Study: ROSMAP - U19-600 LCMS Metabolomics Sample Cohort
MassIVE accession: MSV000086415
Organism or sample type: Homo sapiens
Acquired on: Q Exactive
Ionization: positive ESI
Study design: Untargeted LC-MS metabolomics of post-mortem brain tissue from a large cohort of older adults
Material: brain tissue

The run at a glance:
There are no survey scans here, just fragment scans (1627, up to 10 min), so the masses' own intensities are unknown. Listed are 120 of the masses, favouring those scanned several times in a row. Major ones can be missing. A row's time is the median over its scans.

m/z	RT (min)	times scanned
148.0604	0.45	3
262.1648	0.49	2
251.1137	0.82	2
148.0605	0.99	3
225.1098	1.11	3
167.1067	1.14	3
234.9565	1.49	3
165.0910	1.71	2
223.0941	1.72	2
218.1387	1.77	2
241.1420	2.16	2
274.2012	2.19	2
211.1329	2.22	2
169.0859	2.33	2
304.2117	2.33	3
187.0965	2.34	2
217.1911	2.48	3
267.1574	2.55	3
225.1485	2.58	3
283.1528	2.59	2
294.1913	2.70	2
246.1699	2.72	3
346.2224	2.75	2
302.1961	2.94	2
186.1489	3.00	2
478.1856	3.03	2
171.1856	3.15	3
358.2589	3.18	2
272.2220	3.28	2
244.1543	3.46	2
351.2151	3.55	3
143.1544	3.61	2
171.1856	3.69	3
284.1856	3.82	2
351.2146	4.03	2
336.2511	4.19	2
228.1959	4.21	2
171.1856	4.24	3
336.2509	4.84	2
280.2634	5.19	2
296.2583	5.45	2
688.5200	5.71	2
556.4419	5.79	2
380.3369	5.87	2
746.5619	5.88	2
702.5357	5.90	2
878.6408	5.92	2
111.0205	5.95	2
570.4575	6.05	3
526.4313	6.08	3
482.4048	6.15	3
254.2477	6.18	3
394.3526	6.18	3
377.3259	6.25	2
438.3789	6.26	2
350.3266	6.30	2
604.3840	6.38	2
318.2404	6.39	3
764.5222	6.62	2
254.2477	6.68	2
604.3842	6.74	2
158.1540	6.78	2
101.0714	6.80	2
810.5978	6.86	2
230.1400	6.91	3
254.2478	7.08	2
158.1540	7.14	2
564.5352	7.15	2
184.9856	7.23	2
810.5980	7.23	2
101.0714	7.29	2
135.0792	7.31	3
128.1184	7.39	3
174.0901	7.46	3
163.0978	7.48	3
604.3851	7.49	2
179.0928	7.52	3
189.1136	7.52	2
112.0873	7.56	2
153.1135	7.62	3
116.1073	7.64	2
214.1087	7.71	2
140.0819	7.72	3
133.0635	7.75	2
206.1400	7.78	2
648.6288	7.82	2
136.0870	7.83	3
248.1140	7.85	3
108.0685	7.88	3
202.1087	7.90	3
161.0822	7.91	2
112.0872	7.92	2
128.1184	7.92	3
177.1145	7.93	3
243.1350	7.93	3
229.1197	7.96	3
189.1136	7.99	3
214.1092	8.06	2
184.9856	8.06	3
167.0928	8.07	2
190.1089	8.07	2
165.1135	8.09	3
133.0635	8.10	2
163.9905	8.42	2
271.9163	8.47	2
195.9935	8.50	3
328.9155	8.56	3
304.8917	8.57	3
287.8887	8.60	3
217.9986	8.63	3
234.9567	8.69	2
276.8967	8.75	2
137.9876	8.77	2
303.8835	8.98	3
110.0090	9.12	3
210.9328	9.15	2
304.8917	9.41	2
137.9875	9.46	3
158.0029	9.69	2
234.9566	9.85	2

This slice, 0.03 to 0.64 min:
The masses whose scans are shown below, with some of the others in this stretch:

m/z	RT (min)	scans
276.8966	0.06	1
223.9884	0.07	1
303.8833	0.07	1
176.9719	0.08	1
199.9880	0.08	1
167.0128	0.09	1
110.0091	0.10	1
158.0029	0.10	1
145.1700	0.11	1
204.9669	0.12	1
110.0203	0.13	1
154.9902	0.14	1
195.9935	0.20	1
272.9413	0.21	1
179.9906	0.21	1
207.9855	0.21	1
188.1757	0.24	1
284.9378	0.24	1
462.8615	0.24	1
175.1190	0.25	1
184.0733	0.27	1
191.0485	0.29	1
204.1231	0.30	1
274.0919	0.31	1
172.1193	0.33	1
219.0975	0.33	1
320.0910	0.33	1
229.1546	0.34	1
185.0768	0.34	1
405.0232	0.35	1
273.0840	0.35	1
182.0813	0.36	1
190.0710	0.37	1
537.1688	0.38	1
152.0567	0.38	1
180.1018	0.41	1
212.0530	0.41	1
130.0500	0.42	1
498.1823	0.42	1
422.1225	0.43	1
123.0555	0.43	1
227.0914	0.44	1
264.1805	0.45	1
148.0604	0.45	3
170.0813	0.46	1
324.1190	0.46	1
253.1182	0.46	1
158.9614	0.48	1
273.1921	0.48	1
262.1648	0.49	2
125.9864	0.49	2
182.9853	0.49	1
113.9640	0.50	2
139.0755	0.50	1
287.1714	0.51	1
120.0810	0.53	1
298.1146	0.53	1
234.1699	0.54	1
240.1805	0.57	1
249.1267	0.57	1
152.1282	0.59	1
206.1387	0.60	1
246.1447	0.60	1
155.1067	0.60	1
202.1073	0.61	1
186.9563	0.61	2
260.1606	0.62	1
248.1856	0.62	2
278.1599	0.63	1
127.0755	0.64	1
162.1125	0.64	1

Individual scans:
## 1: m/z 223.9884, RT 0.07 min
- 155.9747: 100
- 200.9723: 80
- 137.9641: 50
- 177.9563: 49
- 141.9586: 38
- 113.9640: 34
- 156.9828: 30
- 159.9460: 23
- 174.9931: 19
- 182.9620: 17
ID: Likely inorganic or metal-containing ion. Confidence 0.80.

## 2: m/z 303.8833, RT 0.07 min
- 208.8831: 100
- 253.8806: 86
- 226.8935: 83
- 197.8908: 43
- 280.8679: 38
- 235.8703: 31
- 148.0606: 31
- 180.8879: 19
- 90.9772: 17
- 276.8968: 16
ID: Likely inorganic or metal-containing ion. Confidence 0.80.

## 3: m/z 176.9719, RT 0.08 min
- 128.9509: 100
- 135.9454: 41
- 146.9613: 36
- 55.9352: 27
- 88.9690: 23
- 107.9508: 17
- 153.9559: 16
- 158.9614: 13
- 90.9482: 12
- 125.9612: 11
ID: Likely inorganic or metal-containing ion. Confidence 0.80.

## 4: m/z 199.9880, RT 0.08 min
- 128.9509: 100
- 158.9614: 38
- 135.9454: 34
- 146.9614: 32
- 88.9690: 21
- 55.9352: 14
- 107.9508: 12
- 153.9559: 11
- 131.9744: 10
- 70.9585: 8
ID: Likely inorganic or metal-containing ion. Confidence 0.80.

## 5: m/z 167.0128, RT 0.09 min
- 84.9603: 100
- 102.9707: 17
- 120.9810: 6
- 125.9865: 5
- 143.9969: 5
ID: Likely inorganic or metal-containing ion. Confidence 0.80.

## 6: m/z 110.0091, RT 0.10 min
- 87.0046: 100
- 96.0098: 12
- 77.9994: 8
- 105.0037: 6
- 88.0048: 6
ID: Likely magnesium adduct ion: MgC3H4NO2+. Confidence 0.94.

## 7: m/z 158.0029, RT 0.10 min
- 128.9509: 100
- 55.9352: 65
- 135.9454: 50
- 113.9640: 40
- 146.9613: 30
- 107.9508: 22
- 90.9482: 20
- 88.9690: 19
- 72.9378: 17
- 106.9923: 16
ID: Likely inorganic or metal-containing ion. Confidence 0.80.

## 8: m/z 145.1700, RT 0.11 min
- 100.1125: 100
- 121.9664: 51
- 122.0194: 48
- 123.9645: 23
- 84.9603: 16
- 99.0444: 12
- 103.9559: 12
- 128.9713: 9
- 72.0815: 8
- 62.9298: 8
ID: Ion C8H21N2+, likely [M+H]+ of C8H20N2; structure open. Much of the strong signal is not assigned to this ion.

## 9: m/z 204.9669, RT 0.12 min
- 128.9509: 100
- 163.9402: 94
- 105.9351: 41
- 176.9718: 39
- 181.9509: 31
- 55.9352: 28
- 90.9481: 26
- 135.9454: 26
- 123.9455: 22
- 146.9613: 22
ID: Likely inorganic or metal-containing ion. Confidence 0.80.

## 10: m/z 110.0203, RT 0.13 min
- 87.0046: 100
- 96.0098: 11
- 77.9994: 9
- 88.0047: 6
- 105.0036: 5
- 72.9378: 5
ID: Likely inorganic or metal-containing ion. This scan alone may not settle the call. Confidence 0.89.

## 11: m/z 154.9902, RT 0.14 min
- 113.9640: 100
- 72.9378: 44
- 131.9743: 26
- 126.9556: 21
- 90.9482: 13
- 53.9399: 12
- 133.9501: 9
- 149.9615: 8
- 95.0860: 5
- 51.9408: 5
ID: Likely inorganic or metal-containing ion. Confidence 0.80.

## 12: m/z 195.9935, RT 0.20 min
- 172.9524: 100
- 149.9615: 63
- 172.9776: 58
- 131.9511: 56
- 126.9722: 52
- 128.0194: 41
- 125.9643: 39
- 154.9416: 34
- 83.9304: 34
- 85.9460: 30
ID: Likely inorganic or metal-containing ion. Confidence 0.80.

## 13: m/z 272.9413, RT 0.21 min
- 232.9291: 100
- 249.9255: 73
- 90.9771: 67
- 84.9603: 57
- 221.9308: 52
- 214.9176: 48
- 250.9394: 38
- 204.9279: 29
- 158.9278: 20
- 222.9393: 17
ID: Likely inorganic or metal-containing ion. Confidence 0.80.

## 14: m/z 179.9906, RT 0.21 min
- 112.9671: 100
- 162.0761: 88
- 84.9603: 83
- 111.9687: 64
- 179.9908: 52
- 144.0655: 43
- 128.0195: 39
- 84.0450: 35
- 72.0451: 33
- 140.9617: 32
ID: Likely inorganic or metal-containing ion. This scan alone may not settle the call. Confidence 0.78.

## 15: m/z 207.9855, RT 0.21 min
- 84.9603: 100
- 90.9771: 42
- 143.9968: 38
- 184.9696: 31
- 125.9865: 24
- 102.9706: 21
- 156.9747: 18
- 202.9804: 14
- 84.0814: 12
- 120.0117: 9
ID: Likely inorganic or metal-containing ion. Confidence 0.80.

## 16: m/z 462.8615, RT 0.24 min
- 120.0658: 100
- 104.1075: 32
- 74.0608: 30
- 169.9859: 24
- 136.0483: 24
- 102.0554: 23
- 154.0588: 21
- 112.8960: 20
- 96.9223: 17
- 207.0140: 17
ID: By mass alone: 120.0658 C4H10NO3+, 104.1075 C5H14NO+, 102.0554 C4H8NO2+. Commonly read as 104.1075 (choline), though other structures fit.

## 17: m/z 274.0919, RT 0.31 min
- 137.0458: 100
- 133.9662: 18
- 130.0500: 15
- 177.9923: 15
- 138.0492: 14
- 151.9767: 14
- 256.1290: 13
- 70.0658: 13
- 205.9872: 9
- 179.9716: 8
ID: Ion C11H16NO7+, likely [M+H-H2O]+ of C11H17NO8; structure open. This scan alone may not settle the call. Confidence 0.71.
Peak assignments: m/z 70.0658 C4H8N+ | m/z 130.0500 C5H8NO3+ loss of C6H8O4 | m/z 137.0458 C4H9O5+ loss of C7H7NO2
Candidates, with the chance of each: 5-N-Acetyl-2-deoxy-2,3-didehydro-neuraminic acid, CC(=O)NC1C(O)C=C(C(=O)O)OC1C(O)C(O)CO as [M+H-H2O]+, p=0.23 | N-acetylneuraminate, CC(=O)NC1C(O)CC(O)(C(=O)O)OC1C(O)C(O)CO as [M+H-2H2O]+, p=0.18 | none of these, p=0.59

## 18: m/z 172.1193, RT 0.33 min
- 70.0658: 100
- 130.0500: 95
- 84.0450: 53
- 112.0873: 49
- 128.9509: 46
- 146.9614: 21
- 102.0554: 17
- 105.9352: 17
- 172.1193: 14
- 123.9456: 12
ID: Best ion formula, uncertain: C6H14N5O+. This scan alone may not settle the call. Much of the strong signal is not assigned to this ion.

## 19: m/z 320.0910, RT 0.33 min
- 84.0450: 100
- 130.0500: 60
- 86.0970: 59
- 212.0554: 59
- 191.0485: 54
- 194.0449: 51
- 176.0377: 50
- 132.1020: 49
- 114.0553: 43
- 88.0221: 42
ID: Best ion formula, uncertain: C11H18N3O6S+. Confidence 0.75.
Peak assignments: m/z 84.0450 C4H6NO+ | m/z 86.0970 C5H12N+ | m/z 88.0221 C3H6NS+ | m/z 114.0553 C5H8NO2+ | m/z 130.0500 C5H8NO3+ loss of C6H10N2O3S | m/z 132.1020 C6H14NO2+ loss of C5H4N2O4S | m/z 176.0377 C6H10NO3S+ loss of C5H8N2O3 | m/z 191.0485 C6H11N2O3S+ loss of C5H7NO3 | m/z 194.0449 C9H8NO4+ | m/z 212.0554 C9H10NO5+ loss of C2H8N2OS
Candidates for C11H17N3O6S [M+H]+, with the chance of each: NC(CSCN1C(=O)CCC1C(=O)O)C(=O)NCC(=O)O, p=0.15 | none of these, p=0.85

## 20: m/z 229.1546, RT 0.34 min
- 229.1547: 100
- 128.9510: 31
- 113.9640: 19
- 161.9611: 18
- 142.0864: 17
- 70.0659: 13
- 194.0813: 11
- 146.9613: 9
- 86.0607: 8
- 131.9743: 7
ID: The ion is C11H21N2O3+. This scan alone may not settle the call.

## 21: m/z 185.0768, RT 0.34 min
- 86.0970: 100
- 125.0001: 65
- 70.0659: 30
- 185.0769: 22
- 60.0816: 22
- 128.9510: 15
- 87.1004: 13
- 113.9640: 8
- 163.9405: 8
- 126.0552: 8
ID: The ion is C5H15NO4P+. Confidence 0.98. Likely class: Organonitrogen compounds. The selected precursor is its M+1 isotope peak.

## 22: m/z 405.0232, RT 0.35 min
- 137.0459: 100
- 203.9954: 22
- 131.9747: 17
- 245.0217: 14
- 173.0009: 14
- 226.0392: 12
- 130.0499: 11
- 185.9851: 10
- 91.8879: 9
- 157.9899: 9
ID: By mass alone: 137.0459 C5H5N4O+, 130.0499 C5H8NO3+.

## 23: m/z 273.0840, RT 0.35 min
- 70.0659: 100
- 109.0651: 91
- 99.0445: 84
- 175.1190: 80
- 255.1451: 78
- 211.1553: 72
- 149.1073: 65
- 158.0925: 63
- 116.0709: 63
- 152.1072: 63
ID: By mass alone: 158.0925 C6H12N3O2+, 149.1073 C9H13N2+, 116.0709 C5H10NO2+, 109.0651 C7H9O+, 99.0445 C5H7O2+.

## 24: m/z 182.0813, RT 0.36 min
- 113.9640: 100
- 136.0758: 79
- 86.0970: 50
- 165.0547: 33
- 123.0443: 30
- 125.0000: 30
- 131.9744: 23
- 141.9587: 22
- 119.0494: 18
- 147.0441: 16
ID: The ion is C9H12NO3+.

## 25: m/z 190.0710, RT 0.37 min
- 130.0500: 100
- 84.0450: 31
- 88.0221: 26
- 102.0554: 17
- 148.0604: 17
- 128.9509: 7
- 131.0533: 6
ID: Putatively N-acetyl-dl-glutamic acid (C7H11NO5, [M+H]+): CC(O)=NC(CCC(=O)O)C(=O)O. Class: Organic acids and derivatives > Carboxylic acids and derivatives.
Peak assignments: m/z 84.0450 C4H6NO+ loss of C3H6O4 | m/z 102.0554 C4H8NO2+ loss of C3H4O3 | m/z 130.0500 C5H8NO3+ (*CC(N=C(C)O)C(=O)O) | m/z 148.0604 C5H10NO4+ loss of C2H2O

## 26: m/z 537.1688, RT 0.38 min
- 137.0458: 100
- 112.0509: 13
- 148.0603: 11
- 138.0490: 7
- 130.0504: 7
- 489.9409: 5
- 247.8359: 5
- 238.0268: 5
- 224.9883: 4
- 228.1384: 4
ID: Best ion formula, uncertain: C20H25N8O10+. This scan alone may not settle the call. Confidence 0.74.
Peak assignments: m/z 112.0509 C4H6N3O+ | m/z 130.0504 C5H8NO3+ | m/z 148.0603 C5H10NO4+ | m/z 228.1384 C15H18NO+
Candidates for C10H12N4O5 [2M+H]+, with the chance of each: Inosine, O=c1nc[nH]c2c1ncn2C1OC(CO)C(O)C1O, p=0.17 | none of these, p=0.83

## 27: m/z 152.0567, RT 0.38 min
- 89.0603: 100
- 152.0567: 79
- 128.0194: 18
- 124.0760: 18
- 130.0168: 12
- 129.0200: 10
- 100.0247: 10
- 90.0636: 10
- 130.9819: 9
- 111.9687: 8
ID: Best ion formula, uncertain: C5H6N5O+. Much of the strong signal is not assigned to this ion.

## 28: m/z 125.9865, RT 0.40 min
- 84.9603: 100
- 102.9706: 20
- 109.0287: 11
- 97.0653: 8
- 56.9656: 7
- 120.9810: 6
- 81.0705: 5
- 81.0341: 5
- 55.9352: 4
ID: Likely calcium adduct ion: CaC3H4NO2+. Confidence 0.65.

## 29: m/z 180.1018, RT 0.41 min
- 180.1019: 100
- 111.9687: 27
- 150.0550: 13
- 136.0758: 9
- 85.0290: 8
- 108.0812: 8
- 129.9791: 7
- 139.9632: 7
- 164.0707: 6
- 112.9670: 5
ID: Ion C10H14NO2+, likely [M+H]+ of C10H13NO2; structure open.

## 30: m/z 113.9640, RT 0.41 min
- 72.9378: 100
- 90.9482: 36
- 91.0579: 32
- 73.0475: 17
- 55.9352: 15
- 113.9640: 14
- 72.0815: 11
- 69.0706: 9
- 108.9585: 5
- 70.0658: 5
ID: Likely iron adduct ion: FeC2H4NO+. Confidence 0.97.

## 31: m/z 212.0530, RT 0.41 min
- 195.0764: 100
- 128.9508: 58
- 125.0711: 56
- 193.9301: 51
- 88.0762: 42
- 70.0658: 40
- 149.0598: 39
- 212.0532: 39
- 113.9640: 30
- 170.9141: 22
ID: Appears at about the same time as scan 25, and together they fit one molecule, C7H11NO5, as [M+H]+ there and [M+Na]+ here. So this ion is probably C7H11NNaO5+.

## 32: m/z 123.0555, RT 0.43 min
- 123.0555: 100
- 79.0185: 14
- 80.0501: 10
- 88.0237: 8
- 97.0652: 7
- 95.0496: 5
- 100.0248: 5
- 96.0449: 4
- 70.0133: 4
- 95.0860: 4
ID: Likely Nicotinamide, NC(=O)c1cccnc1 (C6H6N2O, [M+H]+).

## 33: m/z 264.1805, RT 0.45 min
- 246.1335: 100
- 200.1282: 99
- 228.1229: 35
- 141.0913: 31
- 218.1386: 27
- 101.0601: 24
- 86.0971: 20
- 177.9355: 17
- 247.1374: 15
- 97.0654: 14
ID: Precursor loses C2H6O to 218.1386. By mass alone: 101.0601 C5H9O2+, 86.0971 C5H12N+. Commonly read as 86.0971 (leucine or isoleucine immonium), though other structures fit.

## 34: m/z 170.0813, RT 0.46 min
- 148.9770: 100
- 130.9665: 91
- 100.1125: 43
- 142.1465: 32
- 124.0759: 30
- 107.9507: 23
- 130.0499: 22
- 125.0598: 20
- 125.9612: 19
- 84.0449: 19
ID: The ion is C8H12NO3+. This scan alone may not settle the call. Much of the strong signal is not assigned to this ion.

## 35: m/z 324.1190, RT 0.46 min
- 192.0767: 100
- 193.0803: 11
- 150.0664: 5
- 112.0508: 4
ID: Ion C14H18N3O6+, likely [M+H]+ of C14H17N3O6; structure open. This scan alone may not settle the call. Confidence 0.84.
Peak assignments: m/z 112.0508 C4H6N3O+ | m/z 150.0664 C7H8N3O+ loss of C7H10O5 | m/z 192.0767 C9H10N3O2+ loss of C5H8O4
Candidates for C14H17N3O6 [M+H]+, with the chance of each: C#CCCC(=O)Nc1ccn(C2OC(CO)C(O)C2O)c(=O)n1 (in silico), p=0.15 | none of these, p=0.85

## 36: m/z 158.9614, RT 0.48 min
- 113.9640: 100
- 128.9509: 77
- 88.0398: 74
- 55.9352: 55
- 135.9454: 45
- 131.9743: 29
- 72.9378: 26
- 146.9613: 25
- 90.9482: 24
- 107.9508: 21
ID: Likely salt cluster ion. Confidence 0.80.

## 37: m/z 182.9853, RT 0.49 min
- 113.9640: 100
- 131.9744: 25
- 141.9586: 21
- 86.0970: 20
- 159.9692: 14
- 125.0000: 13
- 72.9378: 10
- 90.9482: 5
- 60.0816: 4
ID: Likely inorganic or metal-containing ion. Confidence 0.80.

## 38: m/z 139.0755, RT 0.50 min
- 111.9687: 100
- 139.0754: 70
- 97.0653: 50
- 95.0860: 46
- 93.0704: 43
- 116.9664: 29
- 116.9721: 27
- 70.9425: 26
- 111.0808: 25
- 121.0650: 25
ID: The ion is C8H11O2+. This scan alone may not settle the call.

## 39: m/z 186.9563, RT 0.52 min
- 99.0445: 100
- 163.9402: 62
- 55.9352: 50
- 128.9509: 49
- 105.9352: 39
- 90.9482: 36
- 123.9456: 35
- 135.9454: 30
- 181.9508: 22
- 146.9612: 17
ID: Likely iron adduct ion: FeC4H5NO4+. Confidence 0.91.

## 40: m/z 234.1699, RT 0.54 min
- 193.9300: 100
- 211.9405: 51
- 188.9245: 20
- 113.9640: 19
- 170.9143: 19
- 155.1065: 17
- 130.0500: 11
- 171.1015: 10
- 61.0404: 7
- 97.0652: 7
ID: Best ion formula, uncertain: C11H24NO4+. This scan alone may not settle the call. Much of the strong signal is not assigned to this ion.

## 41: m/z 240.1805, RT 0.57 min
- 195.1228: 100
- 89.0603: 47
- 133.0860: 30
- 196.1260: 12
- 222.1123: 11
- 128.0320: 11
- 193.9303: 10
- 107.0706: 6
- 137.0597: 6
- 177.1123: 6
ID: Likely 3,6,9,12-Tetraoxatetradecan-1-ol, CCOCCOCCOCCOCCO (C10H22O5, [M+NH4]+). Confidence 0.71. Likely class: Organooxygen compounds.
Peak assignments: m/z 89.0603 C4H9O2+ | m/z 107.0706 C4H11O3+ (*OCCOCCO) | m/z 177.1123 C8H17O4+ | m/z 195.1228 C8H19O5+ loss of C2H7N
Candidates for C10H22O5 [M+NH4]+, with the chance of each: 3,6,9,12-Tetraoxatetradecan-1-ol, CCOCCOCCOCCOCCO, p=0.71 | none of these, p=0.29

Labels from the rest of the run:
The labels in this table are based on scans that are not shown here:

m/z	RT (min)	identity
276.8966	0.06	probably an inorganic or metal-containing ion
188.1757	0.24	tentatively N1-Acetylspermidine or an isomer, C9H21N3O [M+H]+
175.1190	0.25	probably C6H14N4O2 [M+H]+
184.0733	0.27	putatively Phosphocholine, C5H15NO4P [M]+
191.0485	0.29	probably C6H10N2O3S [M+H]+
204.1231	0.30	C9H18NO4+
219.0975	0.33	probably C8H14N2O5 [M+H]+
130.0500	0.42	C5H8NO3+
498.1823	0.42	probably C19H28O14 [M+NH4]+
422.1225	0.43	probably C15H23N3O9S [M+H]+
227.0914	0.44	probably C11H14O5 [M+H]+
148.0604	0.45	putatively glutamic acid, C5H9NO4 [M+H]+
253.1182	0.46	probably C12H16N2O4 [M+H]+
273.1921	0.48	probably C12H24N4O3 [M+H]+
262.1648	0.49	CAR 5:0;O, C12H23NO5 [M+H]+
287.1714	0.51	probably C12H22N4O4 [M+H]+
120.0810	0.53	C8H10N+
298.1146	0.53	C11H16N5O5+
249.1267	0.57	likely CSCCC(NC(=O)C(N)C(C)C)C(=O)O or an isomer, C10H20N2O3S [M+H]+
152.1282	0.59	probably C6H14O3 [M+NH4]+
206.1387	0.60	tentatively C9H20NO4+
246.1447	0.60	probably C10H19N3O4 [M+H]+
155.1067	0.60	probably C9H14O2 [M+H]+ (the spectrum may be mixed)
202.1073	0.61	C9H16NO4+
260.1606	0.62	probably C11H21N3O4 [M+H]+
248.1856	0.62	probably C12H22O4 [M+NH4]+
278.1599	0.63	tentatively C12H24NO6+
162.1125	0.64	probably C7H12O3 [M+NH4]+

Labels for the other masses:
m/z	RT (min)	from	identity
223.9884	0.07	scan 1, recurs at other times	probably an inorganic or metal-containing ion (perhaps background, or a peak's tail)
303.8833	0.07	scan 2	probably an inorganic or metal-containing ion
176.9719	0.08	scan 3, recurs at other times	probably an inorganic or metal-containing ion (perhaps background, or a peak's tail)
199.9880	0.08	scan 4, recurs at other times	probably an inorganic or metal-containing ion (perhaps background, or a peak's tail)
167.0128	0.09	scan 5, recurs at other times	probably an inorganic or metal-containing ion (perhaps background, or a peak's tail)
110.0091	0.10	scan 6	probably a magnesium adduct ion
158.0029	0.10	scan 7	probably an inorganic or metal-containing ion
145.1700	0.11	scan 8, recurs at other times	probably C8H20N2 [M+H]+ (the spectrum may be mixed) (perhaps background, or a peak's tail)
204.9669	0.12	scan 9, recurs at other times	probably an inorganic or metal-containing ion (perhaps background, or a peak's tail)
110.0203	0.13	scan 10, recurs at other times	probably an inorganic or metal-containing ion (perhaps background, or a peak's tail)
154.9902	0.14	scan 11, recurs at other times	probably an inorganic or metal-containing ion (perhaps background, or a peak's tail)
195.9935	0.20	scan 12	probably an inorganic or metal-containing ion
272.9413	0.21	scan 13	probably an inorganic or metal-containing ion
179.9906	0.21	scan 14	probably an inorganic or metal-containing ion
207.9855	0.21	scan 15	probably an inorganic or metal-containing ion
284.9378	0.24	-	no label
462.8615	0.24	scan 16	no label
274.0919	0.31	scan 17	probably C11H17NO8 [M+H-H2O]+
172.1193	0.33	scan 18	tentatively C6H14N5O+ (the spectrum may be mixed)
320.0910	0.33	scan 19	tentatively C11H18N3O6S+
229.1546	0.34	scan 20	probably C11H21N2O3+
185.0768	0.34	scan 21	perhaps an isotope peak of C5H15NO4P+
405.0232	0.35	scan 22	no label
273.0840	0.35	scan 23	no label
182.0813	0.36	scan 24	probably C9H12NO3+
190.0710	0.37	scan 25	putatively N-acetyl-dl-glutamic acid, C7H11NO5 [M+H]+
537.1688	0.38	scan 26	tentatively C20H25N8O10+
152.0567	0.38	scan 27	tentatively C5H6N5O+ (the spectrum may be mixed)
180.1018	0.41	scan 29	probably C10H13NO2 [M+H]+
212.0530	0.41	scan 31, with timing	probably [M+Na]+ of the molecule that gives 190.0710 (putatively N-acetyl-dl-glutamic acid)
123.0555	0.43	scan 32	likely Nicotinamide, C6H6N2O [M+H]+
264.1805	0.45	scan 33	no label
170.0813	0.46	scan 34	probably C8H12NO3+ (the spectrum may be mixed)
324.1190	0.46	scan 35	probably C14H17N3O6 [M+H]+
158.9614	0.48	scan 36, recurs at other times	probably a salt cluster ion (perhaps background, or a peak's tail)
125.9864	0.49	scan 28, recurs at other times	probably a calcium adduct ion (perhaps background, or a peak's tail)
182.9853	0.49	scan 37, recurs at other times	probably an inorganic or metal-containing ion (perhaps background, or a peak's tail)
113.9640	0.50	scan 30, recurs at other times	probably an iron adduct ion (perhaps background, or a peak's tail)
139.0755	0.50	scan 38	probably C8H11O2+
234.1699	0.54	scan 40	tentatively C11H24NO4+ (the spectrum may be mixed)
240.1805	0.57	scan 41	likely 3,6,9,12-Tetraoxatetradecan-1-ol, C10H22O5 [M+NH4]+, usually a lab contaminant
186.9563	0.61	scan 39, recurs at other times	probably an iron adduct ion (perhaps background, or a peak's tail)
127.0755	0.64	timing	probably [M+H-H2O]+ of the molecule that gives 162.1125 (C7H12O3)

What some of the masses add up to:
- At 0.37 min, 2 masses probably come from one molecule, putatively N-acetyl-dl-glutamic acid (C7H11NO5): 190.0710 [M+H]+ and 212.0530 [M+Na]+.
- At 0.64 min, 2 masses probably come from one molecule, C7H12O3: 162.1125 [M+NH4]+ and 127.0755 [M+H-H2O]+.